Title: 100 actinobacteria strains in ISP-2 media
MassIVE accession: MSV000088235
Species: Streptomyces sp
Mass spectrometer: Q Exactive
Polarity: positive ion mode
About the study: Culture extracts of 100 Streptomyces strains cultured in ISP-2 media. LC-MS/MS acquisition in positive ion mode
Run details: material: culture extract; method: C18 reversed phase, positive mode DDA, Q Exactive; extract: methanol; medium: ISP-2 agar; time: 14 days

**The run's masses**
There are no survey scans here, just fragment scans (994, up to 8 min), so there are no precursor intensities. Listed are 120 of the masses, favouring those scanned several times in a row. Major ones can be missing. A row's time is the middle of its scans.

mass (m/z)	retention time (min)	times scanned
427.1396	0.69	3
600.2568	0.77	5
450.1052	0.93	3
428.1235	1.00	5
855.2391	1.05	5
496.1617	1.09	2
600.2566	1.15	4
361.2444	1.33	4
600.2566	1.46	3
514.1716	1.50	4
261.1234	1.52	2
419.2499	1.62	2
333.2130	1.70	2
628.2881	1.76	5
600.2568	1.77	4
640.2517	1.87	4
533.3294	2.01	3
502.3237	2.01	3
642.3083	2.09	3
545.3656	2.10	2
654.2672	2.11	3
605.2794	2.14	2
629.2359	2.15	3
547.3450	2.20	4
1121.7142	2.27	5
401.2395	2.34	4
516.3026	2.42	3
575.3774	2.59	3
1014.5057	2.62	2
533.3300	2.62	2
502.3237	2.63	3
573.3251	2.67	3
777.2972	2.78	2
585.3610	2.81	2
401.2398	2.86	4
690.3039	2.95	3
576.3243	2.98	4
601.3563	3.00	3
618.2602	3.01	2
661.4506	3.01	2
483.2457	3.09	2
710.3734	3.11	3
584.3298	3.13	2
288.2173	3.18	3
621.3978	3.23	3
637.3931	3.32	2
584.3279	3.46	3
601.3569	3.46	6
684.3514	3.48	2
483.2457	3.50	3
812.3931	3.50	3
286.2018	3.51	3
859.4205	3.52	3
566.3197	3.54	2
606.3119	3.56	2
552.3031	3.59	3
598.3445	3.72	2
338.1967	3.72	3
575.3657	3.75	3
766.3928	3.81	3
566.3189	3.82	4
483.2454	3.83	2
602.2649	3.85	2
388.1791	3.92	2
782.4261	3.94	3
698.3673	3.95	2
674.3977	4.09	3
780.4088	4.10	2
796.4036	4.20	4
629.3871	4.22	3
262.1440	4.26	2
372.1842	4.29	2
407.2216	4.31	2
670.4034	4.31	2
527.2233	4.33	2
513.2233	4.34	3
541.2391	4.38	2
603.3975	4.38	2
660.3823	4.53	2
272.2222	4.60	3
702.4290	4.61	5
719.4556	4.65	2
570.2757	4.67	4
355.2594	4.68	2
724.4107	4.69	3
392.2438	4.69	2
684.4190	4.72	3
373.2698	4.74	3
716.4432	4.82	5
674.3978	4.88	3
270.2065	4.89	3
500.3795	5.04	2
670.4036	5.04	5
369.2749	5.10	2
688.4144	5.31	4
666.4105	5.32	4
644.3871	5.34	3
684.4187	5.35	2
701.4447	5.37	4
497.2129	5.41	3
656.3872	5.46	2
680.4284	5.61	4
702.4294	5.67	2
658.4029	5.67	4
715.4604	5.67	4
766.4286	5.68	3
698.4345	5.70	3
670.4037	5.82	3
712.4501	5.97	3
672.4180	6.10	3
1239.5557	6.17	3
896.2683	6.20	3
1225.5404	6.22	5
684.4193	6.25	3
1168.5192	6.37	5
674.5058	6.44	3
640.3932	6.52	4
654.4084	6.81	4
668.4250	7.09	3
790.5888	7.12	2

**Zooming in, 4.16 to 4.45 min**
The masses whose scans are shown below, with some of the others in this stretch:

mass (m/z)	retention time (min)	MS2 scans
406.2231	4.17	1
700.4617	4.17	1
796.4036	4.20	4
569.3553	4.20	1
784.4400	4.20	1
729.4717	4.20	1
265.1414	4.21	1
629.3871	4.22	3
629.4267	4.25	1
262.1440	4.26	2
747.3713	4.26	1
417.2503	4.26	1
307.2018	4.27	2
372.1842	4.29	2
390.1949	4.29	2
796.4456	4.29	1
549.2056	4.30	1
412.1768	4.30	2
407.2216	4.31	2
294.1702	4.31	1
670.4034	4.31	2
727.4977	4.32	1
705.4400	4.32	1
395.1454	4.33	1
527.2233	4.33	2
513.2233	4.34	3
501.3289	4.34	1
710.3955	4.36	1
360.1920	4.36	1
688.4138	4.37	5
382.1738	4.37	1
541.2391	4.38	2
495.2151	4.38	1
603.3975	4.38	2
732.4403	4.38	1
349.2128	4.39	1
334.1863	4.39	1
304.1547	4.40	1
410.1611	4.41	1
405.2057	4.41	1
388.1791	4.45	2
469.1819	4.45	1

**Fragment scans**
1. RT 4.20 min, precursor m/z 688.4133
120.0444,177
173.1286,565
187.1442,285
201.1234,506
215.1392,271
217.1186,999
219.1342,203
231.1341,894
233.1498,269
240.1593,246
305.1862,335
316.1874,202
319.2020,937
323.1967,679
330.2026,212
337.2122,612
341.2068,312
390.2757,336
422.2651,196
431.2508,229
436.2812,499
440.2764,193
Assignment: Ranked ion formulas (unconfirmed): C32H58N5O11+, score 0.63. If right, neutral C32H57N5O11, [M+H]+. If C32H58N5O11+: assigned ions: 440.2764 C22H38N3O6+, 436.2812 C23H38N3O5+, 431.2508 C19H35N4O7+, 422.2651 C22H36N3O5+, 390.2757 C22H36N3O3+, 341.2068 C17H29N2O5+, 337.2122 C18H29N2O4+, 330.2026 C15H28N3O5+, 323.1967 C17H27N2O4+, 319.2020 C18H27N2O3+, 316.1874 C14H26N3O5+, 305.1862 C17H25N2O3+, 240.1593 C13H22NO3+, 233.1498 C10H21N2O4+, 231.1341 C10H19N2O4+, 219.1342 C9H19N2O4+, 217.1186 C9H17N2O4+, 215.1392 C10H19N2O3+, 187.1442 C9H19N2O2+, 173.1286 C8H17N2O2+, 120.0444 C7H6NO+.

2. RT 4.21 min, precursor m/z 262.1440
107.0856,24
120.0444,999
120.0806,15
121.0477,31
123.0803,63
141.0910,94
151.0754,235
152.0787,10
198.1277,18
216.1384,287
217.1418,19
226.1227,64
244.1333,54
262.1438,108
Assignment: The ion is C15H20NO3+.
Peak formulas, by exact mass: 120.0444 C7H6NO+ (C8H14O2 lost) | 123.0803 C8H11O+ (C7H9NO2 lost) | 141.0910 C8H13O2+ (C7H7NO lost) | 151.0754 C9H11O2+ (C6H9NO lost) | 216.1384 C14H18NO+ (CH2O2 lost) | 226.1227 C15H16NO+ (2 H2O lost) | 244.1333 C15H18NO2+ (H2O lost) | 262.1438 C15H20NO3+ (precursor)

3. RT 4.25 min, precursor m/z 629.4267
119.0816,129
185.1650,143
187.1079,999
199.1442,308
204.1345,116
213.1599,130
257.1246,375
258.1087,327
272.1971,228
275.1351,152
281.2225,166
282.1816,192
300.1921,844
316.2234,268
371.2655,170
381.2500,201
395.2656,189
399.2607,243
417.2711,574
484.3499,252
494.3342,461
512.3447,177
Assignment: Small ions: 119.0816 C4H11N2O2+. Ranked ion formulas (unconfirmed): C35H57N4O6+, score 0.16.

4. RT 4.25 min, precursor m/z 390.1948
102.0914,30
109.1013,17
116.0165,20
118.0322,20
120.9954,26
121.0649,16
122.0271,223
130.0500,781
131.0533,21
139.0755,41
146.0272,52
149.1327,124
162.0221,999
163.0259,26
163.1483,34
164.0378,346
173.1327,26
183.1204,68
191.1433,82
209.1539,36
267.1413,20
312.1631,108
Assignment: C18H32NO6S+; most likely C18H31NO6S as [M+H]+. No structure assigned.
Peak formulas, by exact mass: 122.0271 C3H8NO2S+ | 130.0500 C5H8NO3+ | 139.0755 C8H11O2+ | 146.0272 C5H8NO2S+ | 149.1327 C11H17+ | 162.0221 C5H8NO3S+ | 164.0378 C5H10NO3S+ | 183.1204 C11H19S+ | 191.1433 C13H19O+ (C5H13NO5S lost) | 312.1631 C16H26NO3S+ (C2H6O3 lost)

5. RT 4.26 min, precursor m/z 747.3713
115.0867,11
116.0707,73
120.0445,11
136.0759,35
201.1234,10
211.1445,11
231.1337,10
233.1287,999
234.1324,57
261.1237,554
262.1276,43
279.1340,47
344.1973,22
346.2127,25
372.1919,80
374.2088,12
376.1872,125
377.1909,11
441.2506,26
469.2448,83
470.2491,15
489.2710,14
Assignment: C39H51N6O9+; most likely C39H50N6O9 as [M+H]+. No structure assigned. Class: Polypeptides.
Peak formulas, by exact mass: 116.0707 C5H10NO2+ | 233.1287 C13H17N2O2+ | 261.1237 C14H17N2O3+ | 279.1340 C14H19N2O4+ | 372.1919 C20H26N3O4+ | 376.1872 C19H26N3O5+

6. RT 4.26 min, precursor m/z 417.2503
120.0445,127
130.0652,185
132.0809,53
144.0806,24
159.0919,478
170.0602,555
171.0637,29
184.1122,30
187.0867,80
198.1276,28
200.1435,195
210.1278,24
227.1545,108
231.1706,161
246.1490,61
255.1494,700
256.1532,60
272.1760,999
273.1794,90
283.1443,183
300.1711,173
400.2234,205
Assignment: C22H33N4O4+; most likely C22H32N4O4 as [M+H]+. No structure assigned.
Peak formulas, by exact mass: 120.0445 C7H6NO+ | 130.0652 C9H8N+ | 132.0809 C9H10N+ | 159.0919 C10H11N2+ | 170.0602 C11H8NO+ | 187.0867 C11H11N2O+ | 200.1435 C14H18N+ | 227.1545 C15H19N2+ (C7H14N2O4 lost) | 231.1706 C11H23N2O3+ (C11H10N2O lost) | 246.1490 C15H20NO2+ (C7H13N3O2 lost) | 255.1494 C16H19N2O+ (C6H14N2O3 lost) | 272.1760 C16H22N3O+ (C6H11NO3 lost) | 283.1443 C17H19N2O2+ (C5H14N2O2 lost) | 300.1711 C17H22N3O2+ (C5H11NO2 lost) | 400.2234 C22H30N3O4+ (NH3 lost)

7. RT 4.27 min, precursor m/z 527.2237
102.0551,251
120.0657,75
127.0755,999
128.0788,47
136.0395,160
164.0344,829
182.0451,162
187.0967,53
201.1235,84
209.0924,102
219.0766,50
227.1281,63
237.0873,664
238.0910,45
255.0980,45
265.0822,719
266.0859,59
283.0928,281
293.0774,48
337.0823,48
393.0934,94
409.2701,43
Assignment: C24H35N2O11+; most likely C24H34N2O11 as [M+H]+. No structure assigned.
Peak formulas, by exact mass: 102.0551 C4H8NO2+ | 120.0657 C4H10NO3+ | 127.0755 C7H11O2+ | 136.0395 C7H6NO2+ | 164.0344 C8H6NO3+ | 182.0451 C8H8NO4+ | 187.0967 C9H15O4+ | 209.0924 C10H13N2O3+ | 219.0766 C11H11N2O3+ | 227.1281 C12H19O4+ | 237.0873 C11H13N2O4+ | 255.0980 C11H15N2O5+ | 265.0822 C12H13N2O5+ | 283.0928 C12H15N2O6+ | 293.0774 C13H13N2O6+

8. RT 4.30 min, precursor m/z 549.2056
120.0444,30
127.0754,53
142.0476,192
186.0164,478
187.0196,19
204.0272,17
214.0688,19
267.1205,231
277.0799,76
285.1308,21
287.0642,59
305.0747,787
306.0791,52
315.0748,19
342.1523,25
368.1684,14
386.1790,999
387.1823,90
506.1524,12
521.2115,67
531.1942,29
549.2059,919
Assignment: Comes out with scan 7, and together they fit one molecule, C24H34N2O11, as [M+H]+ there and [M+Na]+ here. The ion is then C24H34N2NaO11+.
Peak formulas, by exact mass: 127.0754 C7H11O2+ | 142.0476 C4H9NNaO3+ | 186.0164 C8H5NNaO3+ | 267.1205 C12H20NaO5+ | 277.0799 C11H14N2NaO5+ | 287.0642 C12H12N2NaO5+ | 305.0747 C12H14N2NaO6+ | 386.1790 C16H29NNaO8+ (C8H5NO3 lost) | 521.2115 C23H34N2NaO10+ (CO lost) | 549.2059 C24H34N2NaO11+ (precursor)

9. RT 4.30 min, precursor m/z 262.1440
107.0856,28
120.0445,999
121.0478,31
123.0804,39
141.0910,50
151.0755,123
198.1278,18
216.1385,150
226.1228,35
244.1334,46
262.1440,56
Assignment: The ion is C15H20NO3+.
Peak formulas, by exact mass: 120.0445 C7H6NO+ (C8H14O2 lost) | 141.0910 C8H13O2+ (C7H7NO lost) | 151.0755 C9H11O2+ (C6H9NO lost) | 216.1385 C14H18NO+ (CH2O2 lost) | 244.1334 C15H18NO2+ (H2O lost) | 262.1440 C15H20NO3+ (precursor)

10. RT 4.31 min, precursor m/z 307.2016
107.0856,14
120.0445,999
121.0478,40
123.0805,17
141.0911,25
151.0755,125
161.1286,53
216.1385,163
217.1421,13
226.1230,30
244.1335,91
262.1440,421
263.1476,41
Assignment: Best formula C17H26N2O3 as [M+H]+; not identified further.
Peak formulas, by exact mass: 120.0445 C7H6NO+ (C10H21NO2 lost) | 151.0755 C9H11O2+ (C8H16N2O lost) | 161.1286 C7H17N2O2+ (C10H10O lost) | 216.1385 C14H18NO+ (C3H9NO2 lost) | 244.1335 C15H18NO2+ | 262.1440 C15H20NO3+ (C2H7N lost)

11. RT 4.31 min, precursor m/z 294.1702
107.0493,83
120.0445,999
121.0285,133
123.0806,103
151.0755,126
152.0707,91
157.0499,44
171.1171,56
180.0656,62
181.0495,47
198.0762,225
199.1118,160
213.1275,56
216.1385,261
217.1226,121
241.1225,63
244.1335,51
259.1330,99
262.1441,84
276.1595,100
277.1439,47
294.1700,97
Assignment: The ion is C16H24NO4+.
Peak formulas, by exact mass: 107.0493 C7H7O+ (C9H17NO3 lost) | 120.0445 C7H6NO+ (C9H18O3 lost) | 121.0285 C7H5O2+ (C9H19NO2 lost) | 123.0806 C8H11O+ (C8H13NO3 lost) | 151.0755 C9H11O2+ (C7H13NO2 lost) | 152.0707 C8H10NO2+ (C8H14O2 lost) | 157.0499 C7H9O4+ (C9H15N lost) | 171.1171 C13H15+ (C3H9NO4 lost) | 180.0656 C9H10NO3+ (C7H14O lost) | 181.0495 C9H9O4+ (C7H15N lost) | 198.0762 C9H12NO4+ (C7H12 lost) | 199.1118 C14H15O+ | 213.1275 C15H17O+ | 216.1385 C14H18NO+ (C2H6O3 lost) | 217.1226 C14H17O2+ (C2H7NO2 lost) | 241.1225 C16H17O2+ (2 H2O + NH3 lost) | 244.1335 C15H18NO2+ | 259.1330 C16H19O3+ (H2O + NH3 lost) | 262.1441 C15H20NO3+ (CH4O lost) | 276.1595 C16H22NO3+ (H2O lost) | 277.1439 C16H21O4+ (NH3 lost) | 294.1700 C16H24NO4+ (precursor)

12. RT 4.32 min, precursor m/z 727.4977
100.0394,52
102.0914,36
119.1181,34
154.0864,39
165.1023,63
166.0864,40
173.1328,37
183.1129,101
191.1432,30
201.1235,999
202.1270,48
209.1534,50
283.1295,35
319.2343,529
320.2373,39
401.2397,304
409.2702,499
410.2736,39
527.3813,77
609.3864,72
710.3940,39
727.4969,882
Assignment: Small ions: 165.1023 C9H13N2O+, 100.0394 C4H6NO2+. Ranked ion formulas (unconfirmed): C36H67N6O9+, score 0.12.

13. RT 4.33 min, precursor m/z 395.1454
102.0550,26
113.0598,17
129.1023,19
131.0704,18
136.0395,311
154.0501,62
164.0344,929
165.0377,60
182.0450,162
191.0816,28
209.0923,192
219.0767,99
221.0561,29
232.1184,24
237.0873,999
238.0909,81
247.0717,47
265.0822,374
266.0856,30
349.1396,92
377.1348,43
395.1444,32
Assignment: C18H23N2O8+; most likely C18H22N2O8 as [M+H]+. No structure assigned.
Peak formulas, by exact mass: 136.0395 C7H6NO2+ | 154.0501 C7H8NO3+ | 164.0344 C8H6NO3+ | 182.0450 C8H8NO4+ | 209.0923 C10H13N2O3+ (C8H10O5 lost) | 219.0767 C11H11N2O3+ (C7H12O5 lost) | 237.0873 C11H13N2O4+ (C7H10O4 lost) | 247.0717 C12H11N2O4+ (C6H12O4 lost) | 265.0822 C12H13N2O5+ (C6H10O3 lost) | 349.1396 C17H21N2O6+ (CH2O2 lost) | 377.1348 C18H21N2O7+ (H2O lost) | 395.1444 C18H23N2O8+ (precursor)
Possible structures for C18H22N2O8 [M+H]+ (probability): CC1OC(=O)C(C)C(O)C(C)OC(=O)C1NC(=O)c1cccc(NC=O)c1O: 0.48 | CCC1C(=O)OC(C)C(NC(=O)c2cccc(NC=O)c2O)C(=O)OCC1O (in silico): 0.04 | something else: 0.48

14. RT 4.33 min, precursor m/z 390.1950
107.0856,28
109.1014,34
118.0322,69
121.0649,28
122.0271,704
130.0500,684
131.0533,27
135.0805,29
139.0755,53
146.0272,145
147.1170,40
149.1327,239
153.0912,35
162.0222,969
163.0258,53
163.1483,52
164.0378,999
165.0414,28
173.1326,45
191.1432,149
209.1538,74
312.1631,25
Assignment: C18H32NO6S+; most likely C18H31NO6S as [M+H]+. No structure assigned. Class: Carboxylic acids and derivatives.
Peak formulas, by exact mass: 118.0322 C4H8NOS+ | 122.0271 C3H8NO2S+ | 130.0500 C5H8NO3+ | 139.0755 C8H11O2+ | 146.0272 C5H8NO2S+ | 149.1327 C11H17+ | 162.0222 C5H8NO3S+ | 163.1483 C12H19+ | 164.0378 C5H10NO3S+ | 173.1326 C13H17+ | 191.1432 C13H19O+ (C5H13NO5S lost) | 209.1538 C13H21O2+ (C5H11NO4S lost)

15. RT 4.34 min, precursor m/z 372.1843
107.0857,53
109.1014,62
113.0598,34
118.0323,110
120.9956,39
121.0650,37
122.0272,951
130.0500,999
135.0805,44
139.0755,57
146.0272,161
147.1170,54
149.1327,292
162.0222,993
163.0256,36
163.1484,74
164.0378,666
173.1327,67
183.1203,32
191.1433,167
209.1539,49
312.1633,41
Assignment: Appears at about the same time as scan 4, and the two masses fit one molecule, C18H31NO6S, as [M+H]+ there and [M+H-H2O]+ here. That would make the ion C18H30NO5S+.
Peak formulas, by exact mass: 107.0857 C8H11+ | 109.1014 C8H13+ | 118.0323 C4H8NOS+ | 122.0272 C3H8NO2S+ | 130.0500 C5H8NO3+ | 135.0805 C9H11O+ | 139.0755 C8H11O2+ | 146.0272 C5H8NO2S+ | 147.1170 C11H15+ | 149.1327 C11H17+ | 162.0222 C5H8NO3S+ | 163.1484 C12H19+ | 164.0378 C5H10NO3S+ | 173.1327 C13H17+ (C5H13NO5S lost) | 191.1433 C13H19O+ (C5H11NO4S lost) | 209.1539 C13H21O2+ (C5H9NO3S lost) | 312.1633 C16H26NO3S+ (C2H4O2 lost)

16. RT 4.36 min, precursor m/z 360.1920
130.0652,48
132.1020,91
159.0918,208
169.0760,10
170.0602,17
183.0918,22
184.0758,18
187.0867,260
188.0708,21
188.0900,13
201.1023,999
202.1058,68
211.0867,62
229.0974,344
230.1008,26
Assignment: Tentatively CCCCC(NC(=O)C(Cc1c[nH]c2ccccc12)NC(C)=O)C(=O)O or a related isomer (C19H25N3O4, [M+H]+).
Peak formulas, by exact mass: 130.0652 C9H8N+ | 132.1020 C6H14NO2+ | 159.0918 C10H11N2+ | 187.0867 C11H11N2O+ (C8H15NO3 lost) | 201.1023 C12H13N2O+ (C7H13NO3 lost) | 211.0867 C13H11N2O+ (C6H15NO3 lost) | 229.0974 C13H13N2O2+ (C6H13NO2 lost)

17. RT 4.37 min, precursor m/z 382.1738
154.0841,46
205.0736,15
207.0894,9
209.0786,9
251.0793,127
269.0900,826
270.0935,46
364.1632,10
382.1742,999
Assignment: Elutes with scan 16, and the two masses fit one molecule, C19H25N3O4, as [M+H]+ there and [M+Na]+ here. Tentatively CCCCC(NC(=O)C(Cc1c[nH]c2ccccc12)NC(C)=O)C(=O)O or a related isomer (C19H25N3O4, [M+Na]+). This ion alone may not settle the call.
Peak formulas, by exact mass: 154.0841 C6H13NNaO2+ | 251.0793 C13H12N2NaO2+ (C6H13NO2 lost) | 269.0900 C13H14N2NaO3+ (C6H11NO lost) | 382.1742 C19H25N3NaO4+ (precursor)

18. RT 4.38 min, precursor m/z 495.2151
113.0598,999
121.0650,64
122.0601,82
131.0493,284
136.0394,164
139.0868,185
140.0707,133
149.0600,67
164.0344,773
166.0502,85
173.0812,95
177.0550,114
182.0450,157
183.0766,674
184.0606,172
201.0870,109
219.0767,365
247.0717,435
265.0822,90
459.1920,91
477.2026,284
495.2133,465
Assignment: Small ions: 173.0812 C8H13O4+, 140.0707 C7H10NO2+, 139.0868 C7H11N2O+, 122.0601 C7H8NO+, 121.0650 C8H9O+, 113.0598 C6H9O2+.

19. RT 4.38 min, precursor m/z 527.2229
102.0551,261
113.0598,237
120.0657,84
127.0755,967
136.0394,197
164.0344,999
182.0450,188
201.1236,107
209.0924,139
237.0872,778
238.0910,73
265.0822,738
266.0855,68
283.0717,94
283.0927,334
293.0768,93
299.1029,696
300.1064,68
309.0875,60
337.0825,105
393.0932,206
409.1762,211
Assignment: C24H35N2O11+; most likely C24H34N2O11 as [M+H]+. No structure assigned.
Peak formulas, by exact mass: 102.0551 C4H8NO2+ | 113.0598 C6H9O2+ | 120.0657 C4H10NO3+ | 127.0755 C7H11O2+ | 136.0394 C7H6NO2+ | 164.0344 C8H6NO3+ | 182.0450 C8H8NO4+ | 209.0924 C10H13N2O3+ | 237.0872 C11H13N2O4+ | 265.0822 C12H13N2O5+ | 283.0717 C15H11N2O4+ | 283.0927 C12H15N2O6+ | 293.0768 C13H13N2O6+ | 409.1762 C23H25N2O5+

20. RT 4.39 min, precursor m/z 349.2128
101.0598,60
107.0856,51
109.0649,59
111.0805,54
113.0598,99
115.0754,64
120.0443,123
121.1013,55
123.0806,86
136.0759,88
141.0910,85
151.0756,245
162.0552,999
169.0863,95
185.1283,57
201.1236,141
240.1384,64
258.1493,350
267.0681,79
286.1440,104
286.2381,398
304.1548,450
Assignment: Precursor loses C2H7N to 304.1548, C3H9NO2 to 258.1493. Small ions: 169.0863 C9H13O3+, 151.0756 C9H11O2+, 141.0910 C8H13O2+, 136.0759 C8H10NO+, 123.0806 C8H11O+, 121.1013 C9H13+, 115.0754 C6H11O2+, 113.0598 C6H9O2+, 111.0805 C7H11O+, 109.0649 C7H9O+, 107.0856 C8H11+, 101.0598 C5H9O2+.

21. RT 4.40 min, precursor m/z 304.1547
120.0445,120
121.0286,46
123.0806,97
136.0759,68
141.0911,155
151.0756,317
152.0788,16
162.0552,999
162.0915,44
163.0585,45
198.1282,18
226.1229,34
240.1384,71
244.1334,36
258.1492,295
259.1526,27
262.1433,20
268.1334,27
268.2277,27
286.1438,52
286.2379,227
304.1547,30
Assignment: The ion is C17H22NO4+.
Peak formulas, by exact mass: 120.0445 C7H6NO+ (C10H16O3 lost) | 121.0286 C7H5O2+ (C10H17NO2 lost) | 123.0806 C8H11O+ (C9H11NO3 lost) | 136.0759 C8H10NO+ (C9H12O3 lost) | 141.0911 C8H13O2+ (C9H9NO2 lost) | 151.0756 C9H11O2+ (C8H11NO2 lost) | 162.0552 C9H8NO2+ (C8H14O2 lost) | 162.0915 C10H12NO+ (C7H10O3 lost) | 240.1384 C16H18NO+ (CH2O2 + H2O lost) | 258.1492 C16H20NO2+ (CH2O2 lost) | 286.1438 C17H20NO3+ (H2O lost) | 304.1547 C17H22NO4+ (precursor)

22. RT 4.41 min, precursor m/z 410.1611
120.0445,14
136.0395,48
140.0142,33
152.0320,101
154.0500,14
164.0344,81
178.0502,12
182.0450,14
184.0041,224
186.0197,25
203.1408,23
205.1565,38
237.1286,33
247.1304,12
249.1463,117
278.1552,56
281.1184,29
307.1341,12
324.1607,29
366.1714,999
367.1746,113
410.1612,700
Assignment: The ion is C18H29NNaO6S+. Class: Carboxylic acids and derivatives. This ion alone may not settle the call.
Peak formulas, by exact mass: 136.0395 C7H6NO2+ | 152.0320 C5H7NNaO3+ | 164.0344 C8H6NO3+ | 184.0041 C5H7NNaO3S+ | 249.1463 C13H22NaO3+ (C5H7NO3S lost) | 278.1552 C14H25NNaOS+ (C4H4O5 lost) | 366.1714 C17H29NNaO4S+ (CO2 lost) | 410.1612 C18H29NNaO6S+ (precursor)

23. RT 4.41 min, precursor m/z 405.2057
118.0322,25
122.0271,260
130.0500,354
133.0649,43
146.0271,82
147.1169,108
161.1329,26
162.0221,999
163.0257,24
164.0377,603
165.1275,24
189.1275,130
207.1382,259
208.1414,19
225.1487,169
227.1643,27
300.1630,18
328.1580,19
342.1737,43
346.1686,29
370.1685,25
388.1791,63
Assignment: C18H33N2O6S+; most likely C18H29NO6S as [M+NH4]+. No structure assigned. Class: Carboxylic acids and derivatives.
Peak formulas, by exact mass: 122.0271 C3H8NO2S+ | 130.0500 C5H8NO3+ | 133.0649 C9H9O+ | 146.0271 C5H8NO2S+ | 147.1169 C11H15+ | 162.0221 C5H8NO3S+ | 164.0377 C5H10NO3S+ | 189.1275 C13H17O+ | 207.1382 C13H19O2+ (C5H14N2O4S lost) | 225.1487 C13H21O3+ (C5H12N2O3S lost) | 342.1737 C17H28NO4S+ (CH5NO2 lost) | 388.1791 C18H30NO6S+ (NH3 lost)

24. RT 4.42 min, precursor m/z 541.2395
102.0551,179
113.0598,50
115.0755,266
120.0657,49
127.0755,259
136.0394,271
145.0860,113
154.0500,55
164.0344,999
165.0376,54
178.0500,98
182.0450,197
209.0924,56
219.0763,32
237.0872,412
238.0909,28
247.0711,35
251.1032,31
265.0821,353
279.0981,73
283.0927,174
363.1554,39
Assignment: Ranked ion formulas (unconfirmed): C25H37N2O11+, score 0.75. If C25H37N2O11+: peaks explained: 283.0927 C12H15N2O6+, 279.0981 C13H15N2O5+, 265.0821 C12H13N2O5+, 237.0872 C11H13N2O4+, 209.0924 C10H13N2O3+, 182.0450 C8H8NO4+, 178.0500 C9H8NO3+, 164.0344 C8H6NO3+, 154.0500 C7H8NO3+, 145.0860 C7H13O3+, 136.0394 C7H6NO2+, 127.0755 C7H11O2+, 120.0657 C4H10NO3+, 115.0755 C6H11O2+, 113.0598 C6H9O2+, 102.0551 C4H8NO2+.

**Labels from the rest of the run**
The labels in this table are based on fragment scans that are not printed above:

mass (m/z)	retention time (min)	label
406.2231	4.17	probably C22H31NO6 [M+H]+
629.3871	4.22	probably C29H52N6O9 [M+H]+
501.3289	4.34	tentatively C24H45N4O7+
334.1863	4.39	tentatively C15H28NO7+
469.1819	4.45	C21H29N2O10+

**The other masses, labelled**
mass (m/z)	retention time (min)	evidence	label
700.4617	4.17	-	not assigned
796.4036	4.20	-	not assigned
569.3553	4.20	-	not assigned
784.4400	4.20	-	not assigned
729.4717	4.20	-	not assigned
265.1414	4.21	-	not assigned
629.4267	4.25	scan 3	not assigned
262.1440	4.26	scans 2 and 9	C15H20NO3+
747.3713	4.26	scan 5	probably C39H50N6O9 [M+H]+
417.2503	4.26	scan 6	probably C22H32N4O4 [M+H]+
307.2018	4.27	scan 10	probably C17H26N2O3 [M+H]+
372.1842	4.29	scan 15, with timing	probably [M+H-H2O]+ of the molecule that gives 390.1949 (C18H31NO6S)
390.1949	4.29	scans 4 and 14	probably C18H31NO6S [M+H]+
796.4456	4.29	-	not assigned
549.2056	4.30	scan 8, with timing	probably [M+Na]+ of the molecule that gives 527.2233 (C24H34N2O11)
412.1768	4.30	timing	probably [M+Na]+ of the molecule that gives 390.1949 (C18H31NO6S)
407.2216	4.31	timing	probably [M+NH4]+ of the molecule that gives 390.1949 (C18H31NO6S)
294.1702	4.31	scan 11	C16H24NO4+
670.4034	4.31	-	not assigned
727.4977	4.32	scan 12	not assigned
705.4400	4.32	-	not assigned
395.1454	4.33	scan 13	probably C18H22N2O8 [M+H]+
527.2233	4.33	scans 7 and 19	probably C24H34N2O11 [M+H]+
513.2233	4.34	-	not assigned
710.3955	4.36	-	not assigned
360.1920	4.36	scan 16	tentatively CCCCC(NC(=O)C(Cc1c[nH]c2ccccc12)NC(C)=O)C(=O)O or an isomer, C19H25N3O4 [M+H]+
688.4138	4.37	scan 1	not assigned
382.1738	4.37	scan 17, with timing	probably [M+Na]+ of the molecule that gives 360.1920 (C19H25N3O4)
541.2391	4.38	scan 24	not assigned
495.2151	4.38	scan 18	not assigned
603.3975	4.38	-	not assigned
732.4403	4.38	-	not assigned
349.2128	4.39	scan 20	not assigned
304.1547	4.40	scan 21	C17H22NO4+
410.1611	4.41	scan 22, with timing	probably [M+Na]+ of the molecule that gives 405.2057 (C18H29NO6S)
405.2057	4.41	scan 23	probably C18H29NO6S [M+NH4]+
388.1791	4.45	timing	probably [M+H]+ of the molecule that gives 405.2057 (C18H29NO6S)

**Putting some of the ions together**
- At 4.29 min, 4 masses probably come from one molecule, C18H31NO6S: 390.1949 [M+H]+, 412.1768 [M+Na]+, 407.2216 [M+NH4]+ and 372.1842 [M+H-H2O]+.
- At 4.33 min, 2 masses probably come from one molecule, C24H34N2O11: 527.2233 [M+H]+ and 549.2056 [M+Na]+.
- At 4.36 min, 2 masses probably come from one molecule, tentatively CCCCC(NC(=O)C(Cc1c[nH]c2ccccc12)NC(C)=O)C(=O)O or an isomer (C19H25N3O4): 360.1920 [M+H]+ and 382.1738 [M+Na]+.
- At 4.41 min, 3 masses probably come from one molecule, C18H29NO6S: 405.2057 [M+NH4]+, 388.1791 [M+H]+ and 410.1611 [M+Na]+.